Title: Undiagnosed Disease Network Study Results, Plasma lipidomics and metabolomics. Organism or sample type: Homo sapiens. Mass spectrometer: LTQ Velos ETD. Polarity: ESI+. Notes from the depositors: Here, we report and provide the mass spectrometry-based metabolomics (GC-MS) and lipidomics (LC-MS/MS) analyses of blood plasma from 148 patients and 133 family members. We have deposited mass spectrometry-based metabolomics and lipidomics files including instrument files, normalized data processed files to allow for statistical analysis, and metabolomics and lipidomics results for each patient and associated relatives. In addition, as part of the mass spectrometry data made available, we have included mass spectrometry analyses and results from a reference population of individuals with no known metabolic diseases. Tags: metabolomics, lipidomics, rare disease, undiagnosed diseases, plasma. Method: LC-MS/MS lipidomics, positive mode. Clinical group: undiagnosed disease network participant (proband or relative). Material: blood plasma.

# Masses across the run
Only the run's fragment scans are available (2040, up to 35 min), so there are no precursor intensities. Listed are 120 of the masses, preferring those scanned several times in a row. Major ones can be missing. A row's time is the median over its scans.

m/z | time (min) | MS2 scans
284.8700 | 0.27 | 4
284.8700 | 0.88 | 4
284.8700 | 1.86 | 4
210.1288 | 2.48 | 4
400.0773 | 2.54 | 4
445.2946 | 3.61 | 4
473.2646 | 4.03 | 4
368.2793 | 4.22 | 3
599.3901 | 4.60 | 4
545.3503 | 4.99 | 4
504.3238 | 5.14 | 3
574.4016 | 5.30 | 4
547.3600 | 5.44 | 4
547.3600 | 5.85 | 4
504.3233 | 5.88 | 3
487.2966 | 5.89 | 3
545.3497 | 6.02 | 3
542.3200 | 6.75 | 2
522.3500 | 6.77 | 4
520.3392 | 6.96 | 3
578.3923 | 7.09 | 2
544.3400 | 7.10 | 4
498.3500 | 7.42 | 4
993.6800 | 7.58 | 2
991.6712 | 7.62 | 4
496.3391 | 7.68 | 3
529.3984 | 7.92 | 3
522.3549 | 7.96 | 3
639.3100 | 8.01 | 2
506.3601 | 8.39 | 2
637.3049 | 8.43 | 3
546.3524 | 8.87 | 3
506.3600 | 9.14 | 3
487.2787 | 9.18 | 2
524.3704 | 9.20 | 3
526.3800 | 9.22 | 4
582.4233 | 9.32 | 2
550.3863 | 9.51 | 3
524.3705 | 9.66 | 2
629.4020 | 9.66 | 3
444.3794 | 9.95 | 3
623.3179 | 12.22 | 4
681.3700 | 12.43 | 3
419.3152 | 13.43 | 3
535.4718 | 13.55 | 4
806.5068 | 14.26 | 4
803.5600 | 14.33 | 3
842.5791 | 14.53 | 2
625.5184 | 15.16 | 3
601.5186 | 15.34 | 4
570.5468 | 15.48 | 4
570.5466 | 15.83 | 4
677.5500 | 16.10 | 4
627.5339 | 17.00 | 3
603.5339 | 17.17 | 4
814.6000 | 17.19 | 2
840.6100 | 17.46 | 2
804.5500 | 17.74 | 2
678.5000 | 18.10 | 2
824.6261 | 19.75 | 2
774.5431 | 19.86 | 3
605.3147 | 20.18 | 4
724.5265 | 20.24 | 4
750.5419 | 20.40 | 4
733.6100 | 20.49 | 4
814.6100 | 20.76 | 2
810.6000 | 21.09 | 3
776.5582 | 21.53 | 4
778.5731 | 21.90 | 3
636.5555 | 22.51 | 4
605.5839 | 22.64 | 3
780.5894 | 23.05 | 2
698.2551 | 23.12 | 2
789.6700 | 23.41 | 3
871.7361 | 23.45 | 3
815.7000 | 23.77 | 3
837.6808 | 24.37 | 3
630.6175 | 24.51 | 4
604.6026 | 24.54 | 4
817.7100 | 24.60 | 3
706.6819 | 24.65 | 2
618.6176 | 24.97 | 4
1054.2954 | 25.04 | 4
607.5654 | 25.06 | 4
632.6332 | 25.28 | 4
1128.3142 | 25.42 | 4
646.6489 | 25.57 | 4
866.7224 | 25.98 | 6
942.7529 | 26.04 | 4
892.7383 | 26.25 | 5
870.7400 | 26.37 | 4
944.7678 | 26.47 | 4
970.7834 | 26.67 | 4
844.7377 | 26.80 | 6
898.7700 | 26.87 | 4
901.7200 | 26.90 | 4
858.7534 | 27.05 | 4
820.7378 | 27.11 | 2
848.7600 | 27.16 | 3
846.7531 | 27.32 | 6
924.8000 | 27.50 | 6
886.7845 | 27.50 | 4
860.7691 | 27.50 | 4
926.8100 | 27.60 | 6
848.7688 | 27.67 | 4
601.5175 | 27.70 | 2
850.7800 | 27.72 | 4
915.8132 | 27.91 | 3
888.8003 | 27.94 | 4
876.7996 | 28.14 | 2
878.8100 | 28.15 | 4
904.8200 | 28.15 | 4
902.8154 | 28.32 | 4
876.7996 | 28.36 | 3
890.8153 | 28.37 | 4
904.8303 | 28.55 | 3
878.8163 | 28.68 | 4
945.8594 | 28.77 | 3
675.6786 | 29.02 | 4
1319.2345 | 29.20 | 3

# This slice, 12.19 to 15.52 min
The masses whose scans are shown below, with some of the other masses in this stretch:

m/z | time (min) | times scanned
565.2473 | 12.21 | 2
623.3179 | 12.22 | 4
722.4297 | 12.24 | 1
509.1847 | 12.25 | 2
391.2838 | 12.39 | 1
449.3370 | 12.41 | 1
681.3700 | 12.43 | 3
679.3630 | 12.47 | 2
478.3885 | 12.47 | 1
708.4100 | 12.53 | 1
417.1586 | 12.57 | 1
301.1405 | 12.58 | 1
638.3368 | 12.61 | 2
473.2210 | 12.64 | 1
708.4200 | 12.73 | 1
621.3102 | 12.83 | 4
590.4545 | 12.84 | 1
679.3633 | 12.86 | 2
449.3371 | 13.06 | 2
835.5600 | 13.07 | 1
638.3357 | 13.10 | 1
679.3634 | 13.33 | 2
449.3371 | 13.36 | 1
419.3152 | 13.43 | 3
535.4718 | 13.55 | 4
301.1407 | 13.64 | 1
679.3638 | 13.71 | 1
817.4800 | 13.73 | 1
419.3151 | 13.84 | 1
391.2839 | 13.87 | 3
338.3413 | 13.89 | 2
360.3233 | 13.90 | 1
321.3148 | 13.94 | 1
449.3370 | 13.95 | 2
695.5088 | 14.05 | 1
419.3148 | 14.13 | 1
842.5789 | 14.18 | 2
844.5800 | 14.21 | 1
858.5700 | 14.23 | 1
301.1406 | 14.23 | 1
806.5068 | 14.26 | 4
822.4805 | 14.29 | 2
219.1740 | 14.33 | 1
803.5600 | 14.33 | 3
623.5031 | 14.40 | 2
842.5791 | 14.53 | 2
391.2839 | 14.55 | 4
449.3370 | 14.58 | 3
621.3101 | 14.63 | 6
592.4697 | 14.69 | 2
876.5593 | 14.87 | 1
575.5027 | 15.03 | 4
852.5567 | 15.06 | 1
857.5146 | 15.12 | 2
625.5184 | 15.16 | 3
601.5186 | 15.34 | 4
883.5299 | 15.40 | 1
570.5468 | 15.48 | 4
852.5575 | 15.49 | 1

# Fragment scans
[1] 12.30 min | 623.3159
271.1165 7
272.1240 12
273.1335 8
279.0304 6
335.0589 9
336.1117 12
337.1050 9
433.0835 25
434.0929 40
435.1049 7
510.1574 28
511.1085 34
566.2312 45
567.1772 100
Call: Tentative composition C33H51O7P2+. What was isolated is the M+2 isotope of that ion.

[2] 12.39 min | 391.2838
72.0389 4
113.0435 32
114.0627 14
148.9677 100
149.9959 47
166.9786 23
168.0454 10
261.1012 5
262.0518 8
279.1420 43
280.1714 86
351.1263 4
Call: Tentative composition C24H39O4+. A better scan would help confirm this. Much of the strong signal is not assigned to this ion.

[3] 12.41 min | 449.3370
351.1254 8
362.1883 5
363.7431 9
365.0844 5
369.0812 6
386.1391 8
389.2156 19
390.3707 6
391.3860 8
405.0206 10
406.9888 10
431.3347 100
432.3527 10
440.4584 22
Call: Ion formula C26H45N2O4+; adduct and structure open. A better scan would help confirm this. Much of the strong signal is not assigned to this ion.

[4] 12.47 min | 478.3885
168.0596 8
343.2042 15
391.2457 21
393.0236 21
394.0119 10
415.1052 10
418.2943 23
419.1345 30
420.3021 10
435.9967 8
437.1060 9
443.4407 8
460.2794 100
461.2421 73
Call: Tentative composition C29H52NO4+. A better scan would help confirm this. Much of the strong signal is not assigned to this ion.

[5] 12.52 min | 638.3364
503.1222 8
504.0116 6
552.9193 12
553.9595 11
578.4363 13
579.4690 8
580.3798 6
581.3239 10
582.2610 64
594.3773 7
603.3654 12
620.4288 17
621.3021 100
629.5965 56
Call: Tentative composition C33H54NO7P2+. Another ion of the same compound would help confirm this. Much of the strong signal is not assigned to this ion.

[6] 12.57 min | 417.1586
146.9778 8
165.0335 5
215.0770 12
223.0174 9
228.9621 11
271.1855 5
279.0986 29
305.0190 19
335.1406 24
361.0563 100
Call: Tentative composition C19H31O6P2+. A better scan would help confirm this. Much of the strong signal is not assigned to this ion.

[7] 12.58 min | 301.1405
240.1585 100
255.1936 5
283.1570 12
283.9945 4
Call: Tentative composition C16H22NaO4+. A better scan would help confirm this. Much of the strong signal is not assigned to this ion.

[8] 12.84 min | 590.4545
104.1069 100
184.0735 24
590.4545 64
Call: A weak lead: LPC O-24:2, C32H64NO6P, [M+H]+.
Peak formulas, by exact mass:
104.1069 = C5H14NO+
184.0735 = C5H15NO4P+
590.4545 = C32H65NO6P+ (precursor)

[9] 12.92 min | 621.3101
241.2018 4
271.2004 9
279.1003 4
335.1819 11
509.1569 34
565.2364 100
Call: Ion formula C33H51O7P2+; adduct and structure open. A better scan would help confirm this. Much of the strong signal is not assigned to this ion.

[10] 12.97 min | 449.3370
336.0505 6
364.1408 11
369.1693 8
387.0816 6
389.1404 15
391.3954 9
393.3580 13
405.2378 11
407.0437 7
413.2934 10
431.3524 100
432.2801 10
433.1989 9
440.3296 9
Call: Tentative composition C26H45N2O4+. A better scan would help confirm this. Much of the strong signal is not assigned to this ion.

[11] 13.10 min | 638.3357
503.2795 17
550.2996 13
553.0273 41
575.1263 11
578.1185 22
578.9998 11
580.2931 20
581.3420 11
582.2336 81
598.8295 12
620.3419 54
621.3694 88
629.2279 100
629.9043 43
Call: Tentative composition C33H54NO7P2+. Another ion of the same compound would help confirm this. Much of the strong signal is not assigned to this ion.

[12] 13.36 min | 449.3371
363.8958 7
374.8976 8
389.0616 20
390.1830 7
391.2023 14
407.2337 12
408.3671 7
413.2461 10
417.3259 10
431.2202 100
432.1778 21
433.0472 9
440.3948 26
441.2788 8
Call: Tentative composition C26H45N2O4+. A better scan would help confirm this. Much of the strong signal is not assigned to this ion.

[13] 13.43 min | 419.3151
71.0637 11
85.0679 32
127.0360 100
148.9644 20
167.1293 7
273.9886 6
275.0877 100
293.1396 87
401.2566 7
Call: Ion formula C26H43O4+; adduct and structure open. A better scan would help confirm this. Much of the strong signal is not assigned to this ion.

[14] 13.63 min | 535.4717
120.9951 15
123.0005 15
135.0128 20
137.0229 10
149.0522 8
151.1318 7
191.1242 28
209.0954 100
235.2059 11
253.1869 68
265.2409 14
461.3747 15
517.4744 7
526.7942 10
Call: Ion formula C34H63O4+; adduct and structure open. A better scan would help confirm this. Much of the strong signal is not assigned to this ion.

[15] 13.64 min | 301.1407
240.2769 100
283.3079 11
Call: Ion formula C16H22NaO4+; adduct and structure open. Another ion of the same compound would help confirm this. Much of the strong signal is not assigned to this ion.

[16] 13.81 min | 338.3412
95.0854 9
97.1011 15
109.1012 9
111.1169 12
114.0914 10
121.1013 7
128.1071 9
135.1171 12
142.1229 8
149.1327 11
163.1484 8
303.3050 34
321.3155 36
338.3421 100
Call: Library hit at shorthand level: FA 22:1 amide | C22H43NO | [M+H]+.
Peak formulas, by exact mass:
97.1011 = C7H13+
109.1012 = C8H13+
111.1169 = C8H15+
114.0914 = C6H12NO+
121.1013 = C9H13+
128.1071 = C7H14NO+
135.1171 = C10H15+
142.1229 = C8H16NO+
149.1327 = C11H17+
163.1484 = C12H19+
303.3050 = C22H39+ (loss of H2O + NH3)
321.3155 = C22H41O+ (loss of NH3)
338.3421 = C22H44NO+ (precursor)

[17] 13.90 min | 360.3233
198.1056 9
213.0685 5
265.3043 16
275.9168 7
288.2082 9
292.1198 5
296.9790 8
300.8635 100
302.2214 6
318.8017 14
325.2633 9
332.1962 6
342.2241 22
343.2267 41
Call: Comes out with scan 16, and the two masses fit one molecule, C22H43NO, as [M+H]+ there and [M+Na]+ here. The ion is then C22H43NNaO+.

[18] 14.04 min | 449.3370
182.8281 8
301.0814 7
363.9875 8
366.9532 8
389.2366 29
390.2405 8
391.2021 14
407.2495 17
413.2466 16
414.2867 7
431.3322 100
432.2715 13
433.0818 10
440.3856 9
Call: Tentative composition C26H45N2O4+. A better scan would help confirm this.

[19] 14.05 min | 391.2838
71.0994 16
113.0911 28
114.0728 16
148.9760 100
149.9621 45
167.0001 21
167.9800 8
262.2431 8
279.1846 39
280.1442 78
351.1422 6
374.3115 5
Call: Tentative composition C24H39O4+. A better scan would help confirm this. Much of the strong signal is not assigned to this ion.

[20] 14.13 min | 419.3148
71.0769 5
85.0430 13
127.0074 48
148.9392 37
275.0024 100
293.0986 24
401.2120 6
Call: Ion formula C26H43O4+; adduct and structure open. A better scan would help confirm this. Much of the strong signal is not assigned to this ion.

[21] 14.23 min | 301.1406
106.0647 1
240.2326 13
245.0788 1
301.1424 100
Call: Tentative composition C16H22NaO4+. A better scan would help confirm this.

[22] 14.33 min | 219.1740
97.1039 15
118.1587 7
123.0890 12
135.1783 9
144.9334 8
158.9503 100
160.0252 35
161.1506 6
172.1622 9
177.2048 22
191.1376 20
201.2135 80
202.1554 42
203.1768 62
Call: Tentative composition C15H23O+. A better scan would help confirm this. Much of the strong signal is not assigned to this ion.

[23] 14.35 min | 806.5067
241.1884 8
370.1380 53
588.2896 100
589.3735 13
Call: Tentative composition C48H69N3NaO6+. A better scan would help confirm this.

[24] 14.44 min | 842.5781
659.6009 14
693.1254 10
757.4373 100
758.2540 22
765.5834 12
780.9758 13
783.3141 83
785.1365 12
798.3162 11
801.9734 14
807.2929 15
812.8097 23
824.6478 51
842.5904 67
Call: Tentative composition C50H76N5O6+. Another ion of the same compound would help confirm this. Much of the strong signal is not assigned to this ion.

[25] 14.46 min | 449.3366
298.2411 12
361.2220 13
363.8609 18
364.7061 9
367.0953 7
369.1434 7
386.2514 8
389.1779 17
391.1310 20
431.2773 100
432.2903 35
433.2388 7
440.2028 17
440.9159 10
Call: Tentative composition C26H45N2O4+. A better scan would help confirm this. Much of the strong signal is not assigned to this ion.

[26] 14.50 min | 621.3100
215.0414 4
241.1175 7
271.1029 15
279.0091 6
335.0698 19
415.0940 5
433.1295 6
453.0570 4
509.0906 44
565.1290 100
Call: Ion formula C33H51O7P2+; adduct and structure open. A better scan would help confirm this. Much of the strong signal is not assigned to this ion.

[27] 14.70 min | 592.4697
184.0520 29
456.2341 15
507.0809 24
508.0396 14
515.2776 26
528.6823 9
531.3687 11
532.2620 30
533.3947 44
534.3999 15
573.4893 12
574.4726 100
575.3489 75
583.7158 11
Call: Ion formula C32H67NO6P+; adduct and structure open. A better scan would help confirm this. Much of the strong signal is not assigned to this ion.

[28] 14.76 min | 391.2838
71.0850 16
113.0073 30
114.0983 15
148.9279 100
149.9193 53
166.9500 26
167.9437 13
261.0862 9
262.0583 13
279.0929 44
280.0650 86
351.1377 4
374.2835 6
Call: Tentative composition C24H39O4+. A better scan would help confirm this. Much of the strong signal is not assigned to this ion.

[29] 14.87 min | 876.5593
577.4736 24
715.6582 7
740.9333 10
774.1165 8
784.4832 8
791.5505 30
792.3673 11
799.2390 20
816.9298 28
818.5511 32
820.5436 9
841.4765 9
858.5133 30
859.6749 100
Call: Tentative composition C45H83NO13P+. A better scan would help confirm this. Much of the strong signal is not assigned to this ion.

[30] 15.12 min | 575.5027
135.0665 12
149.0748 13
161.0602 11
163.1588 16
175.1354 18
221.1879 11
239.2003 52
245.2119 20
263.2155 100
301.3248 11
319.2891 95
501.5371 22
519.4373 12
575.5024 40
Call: Ion formula C37H67O4+; adduct and structure open. A better scan would help confirm this. Much of the strong signal is not assigned to this ion.

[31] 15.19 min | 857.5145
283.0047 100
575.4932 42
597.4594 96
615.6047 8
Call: Tentative composition C43H79NaO13P+. Class: Glycerophospholipids. A better scan would help confirm this.
Peak formulas, by exact mass:
597.4594 = C31H65O10+

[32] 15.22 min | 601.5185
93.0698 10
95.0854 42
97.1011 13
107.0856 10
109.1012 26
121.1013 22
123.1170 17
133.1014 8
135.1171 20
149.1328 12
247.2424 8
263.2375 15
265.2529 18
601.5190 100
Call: C39H69O4+; most likely C39H70O5 as [M+H-H2O]+. No structure assigned.
Peak formulas, by exact mass:
93.0698 = C7H9+
95.0854 = C7H11+
97.1011 = C7H13+
107.0856 = C8H11+
109.1012 = C8H13+
121.1013 = C9H13+
123.1170 = C9H15+
133.1014 = C10H13+
135.1171 = C10H15+
149.1328 = C11H17+
247.2424 = C18H31+
263.2375 = C18H31O+
265.2529 = C18H33O+
601.5190 = C39H69O4+ (precursor)

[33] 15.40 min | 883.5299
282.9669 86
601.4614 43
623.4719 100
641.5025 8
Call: Probably PI 36:3, C45H81O13P, as [M+Na]+. A better scan would help confirm this.
Peak formulas, by exact mass:
601.4614 = C34H66O6P+
641.5025 = C39H71NaO3P+

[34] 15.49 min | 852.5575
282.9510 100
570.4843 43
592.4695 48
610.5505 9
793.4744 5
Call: Tentative composition C43H83NO13P+. Another ion of the same compound would help confirm this.

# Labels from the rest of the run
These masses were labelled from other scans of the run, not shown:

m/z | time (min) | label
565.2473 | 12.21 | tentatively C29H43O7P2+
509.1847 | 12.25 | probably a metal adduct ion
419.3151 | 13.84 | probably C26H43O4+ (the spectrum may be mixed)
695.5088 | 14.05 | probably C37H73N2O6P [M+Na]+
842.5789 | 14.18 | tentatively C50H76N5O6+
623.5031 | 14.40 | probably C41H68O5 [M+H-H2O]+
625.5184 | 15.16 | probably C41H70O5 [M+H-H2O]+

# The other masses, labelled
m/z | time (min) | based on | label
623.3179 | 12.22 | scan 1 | perhaps an isotope peak of C33H51O7P2+
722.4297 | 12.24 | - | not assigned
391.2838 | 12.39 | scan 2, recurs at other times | tentatively C24H39O4+ (the spectrum may be mixed) (perhaps background, or a peak's tail)
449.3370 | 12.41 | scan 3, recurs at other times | probably C26H45N2O4+ (the spectrum may be mixed) (perhaps background, or a peak's tail)
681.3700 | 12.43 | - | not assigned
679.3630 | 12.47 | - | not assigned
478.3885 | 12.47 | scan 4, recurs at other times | tentatively C29H52NO4+ (the spectrum may be mixed) (perhaps background, or a peak's tail)
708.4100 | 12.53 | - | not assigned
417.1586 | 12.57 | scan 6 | tentatively C19H31O6P2+ (the spectrum may be mixed)
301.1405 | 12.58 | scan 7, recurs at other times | tentatively C16H22NaO4+ (the spectrum may be mixed) (perhaps background, or a peak's tail)
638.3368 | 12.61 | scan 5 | tentatively C33H54NO7P2+ (the spectrum may be mixed)
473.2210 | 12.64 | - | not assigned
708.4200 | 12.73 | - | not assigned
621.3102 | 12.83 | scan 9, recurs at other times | probably C33H51O7P2+ (the spectrum may be mixed) (perhaps background, or a peak's tail)
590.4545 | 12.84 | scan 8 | tentatively LPC O-24:2, C32H64NO6P [M+H]+
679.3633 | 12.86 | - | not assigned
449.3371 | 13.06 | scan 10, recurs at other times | tentatively C26H45N2O4+ (the spectrum may be mixed) (perhaps background, or a peak's tail)
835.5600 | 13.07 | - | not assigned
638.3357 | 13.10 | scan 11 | tentatively C33H54NO7P2+ (the spectrum may be mixed)
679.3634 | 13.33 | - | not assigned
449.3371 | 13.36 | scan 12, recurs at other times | tentatively C26H45N2O4+ (the spectrum may be mixed) (perhaps background, or a peak's tail)
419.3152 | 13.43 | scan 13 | probably C26H43O4+ (the spectrum may be mixed)
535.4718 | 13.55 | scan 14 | probably C34H63O4+ (the spectrum may be mixed)
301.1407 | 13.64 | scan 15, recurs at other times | probably C16H22NaO4+ (the spectrum may be mixed) (perhaps background, or a peak's tail)
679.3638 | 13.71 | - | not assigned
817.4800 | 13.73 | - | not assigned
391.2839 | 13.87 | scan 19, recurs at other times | tentatively C24H39O4+ (the spectrum may be mixed) (perhaps background, or a peak's tail)
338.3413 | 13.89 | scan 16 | putatively FA 22:1 amide, C22H43NO [M+H]+, usually a lab contaminant
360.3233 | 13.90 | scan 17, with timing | probably [M+Na]+ of the molecule that gives 338.3413 (putatively FA 22:1 amide), usually a lab contaminant
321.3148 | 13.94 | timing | probably [M+H-NH3]+ of the molecule that gives 338.3413 (putatively FA 22:1 amide), usually a lab contaminant
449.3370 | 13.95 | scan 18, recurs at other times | tentatively C26H45N2O4+ (perhaps background, or a peak's tail)
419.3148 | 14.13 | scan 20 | probably C26H43O4+ (the spectrum may be mixed)
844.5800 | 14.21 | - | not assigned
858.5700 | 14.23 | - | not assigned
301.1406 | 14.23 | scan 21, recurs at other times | tentatively C16H22NaO4+ (perhaps background, or a peak's tail)
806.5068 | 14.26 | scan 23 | tentatively C48H69N3NaO6+
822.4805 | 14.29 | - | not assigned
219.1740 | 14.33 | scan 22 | tentatively C15H23O+ (the spectrum may be mixed)
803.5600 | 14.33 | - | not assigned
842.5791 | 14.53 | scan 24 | tentatively C50H76N5O6+ (the spectrum may be mixed)
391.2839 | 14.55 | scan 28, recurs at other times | tentatively C24H39O4+ (the spectrum may be mixed) (perhaps background, or a peak's tail)
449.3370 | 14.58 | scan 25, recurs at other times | tentatively C26H45N2O4+ (the spectrum may be mixed) (perhaps background, or a peak's tail)
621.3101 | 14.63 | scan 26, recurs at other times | probably C33H51O7P2+ (the spectrum may be mixed) (perhaps background, or a peak's tail)
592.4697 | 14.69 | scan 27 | probably C32H67NO6P+ (the spectrum may be mixed)
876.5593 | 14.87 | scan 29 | tentatively C45H83NO13P+ (the spectrum may be mixed)
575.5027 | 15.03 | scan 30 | probably C37H67O4+ (the spectrum may be mixed)
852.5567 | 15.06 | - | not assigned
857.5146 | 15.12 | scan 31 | tentatively C43H79NaO13P+
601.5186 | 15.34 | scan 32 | probably C39H70O5 [M+H-H2O]+
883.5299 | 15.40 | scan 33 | likely PI 36:3, C45H81O13P [M+Na]+
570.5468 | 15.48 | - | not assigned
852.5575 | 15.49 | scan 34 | tentatively C43H83NO13P+

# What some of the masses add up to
- At 13.89 min, 3 masses probably come from one molecule, putatively FA 22:1 amide (C22H43NO), usually a lab contaminant: 338.3413 [M+H]+, 360.3233 [M+Na]+ and 321.3148 [M+H-NH3]+.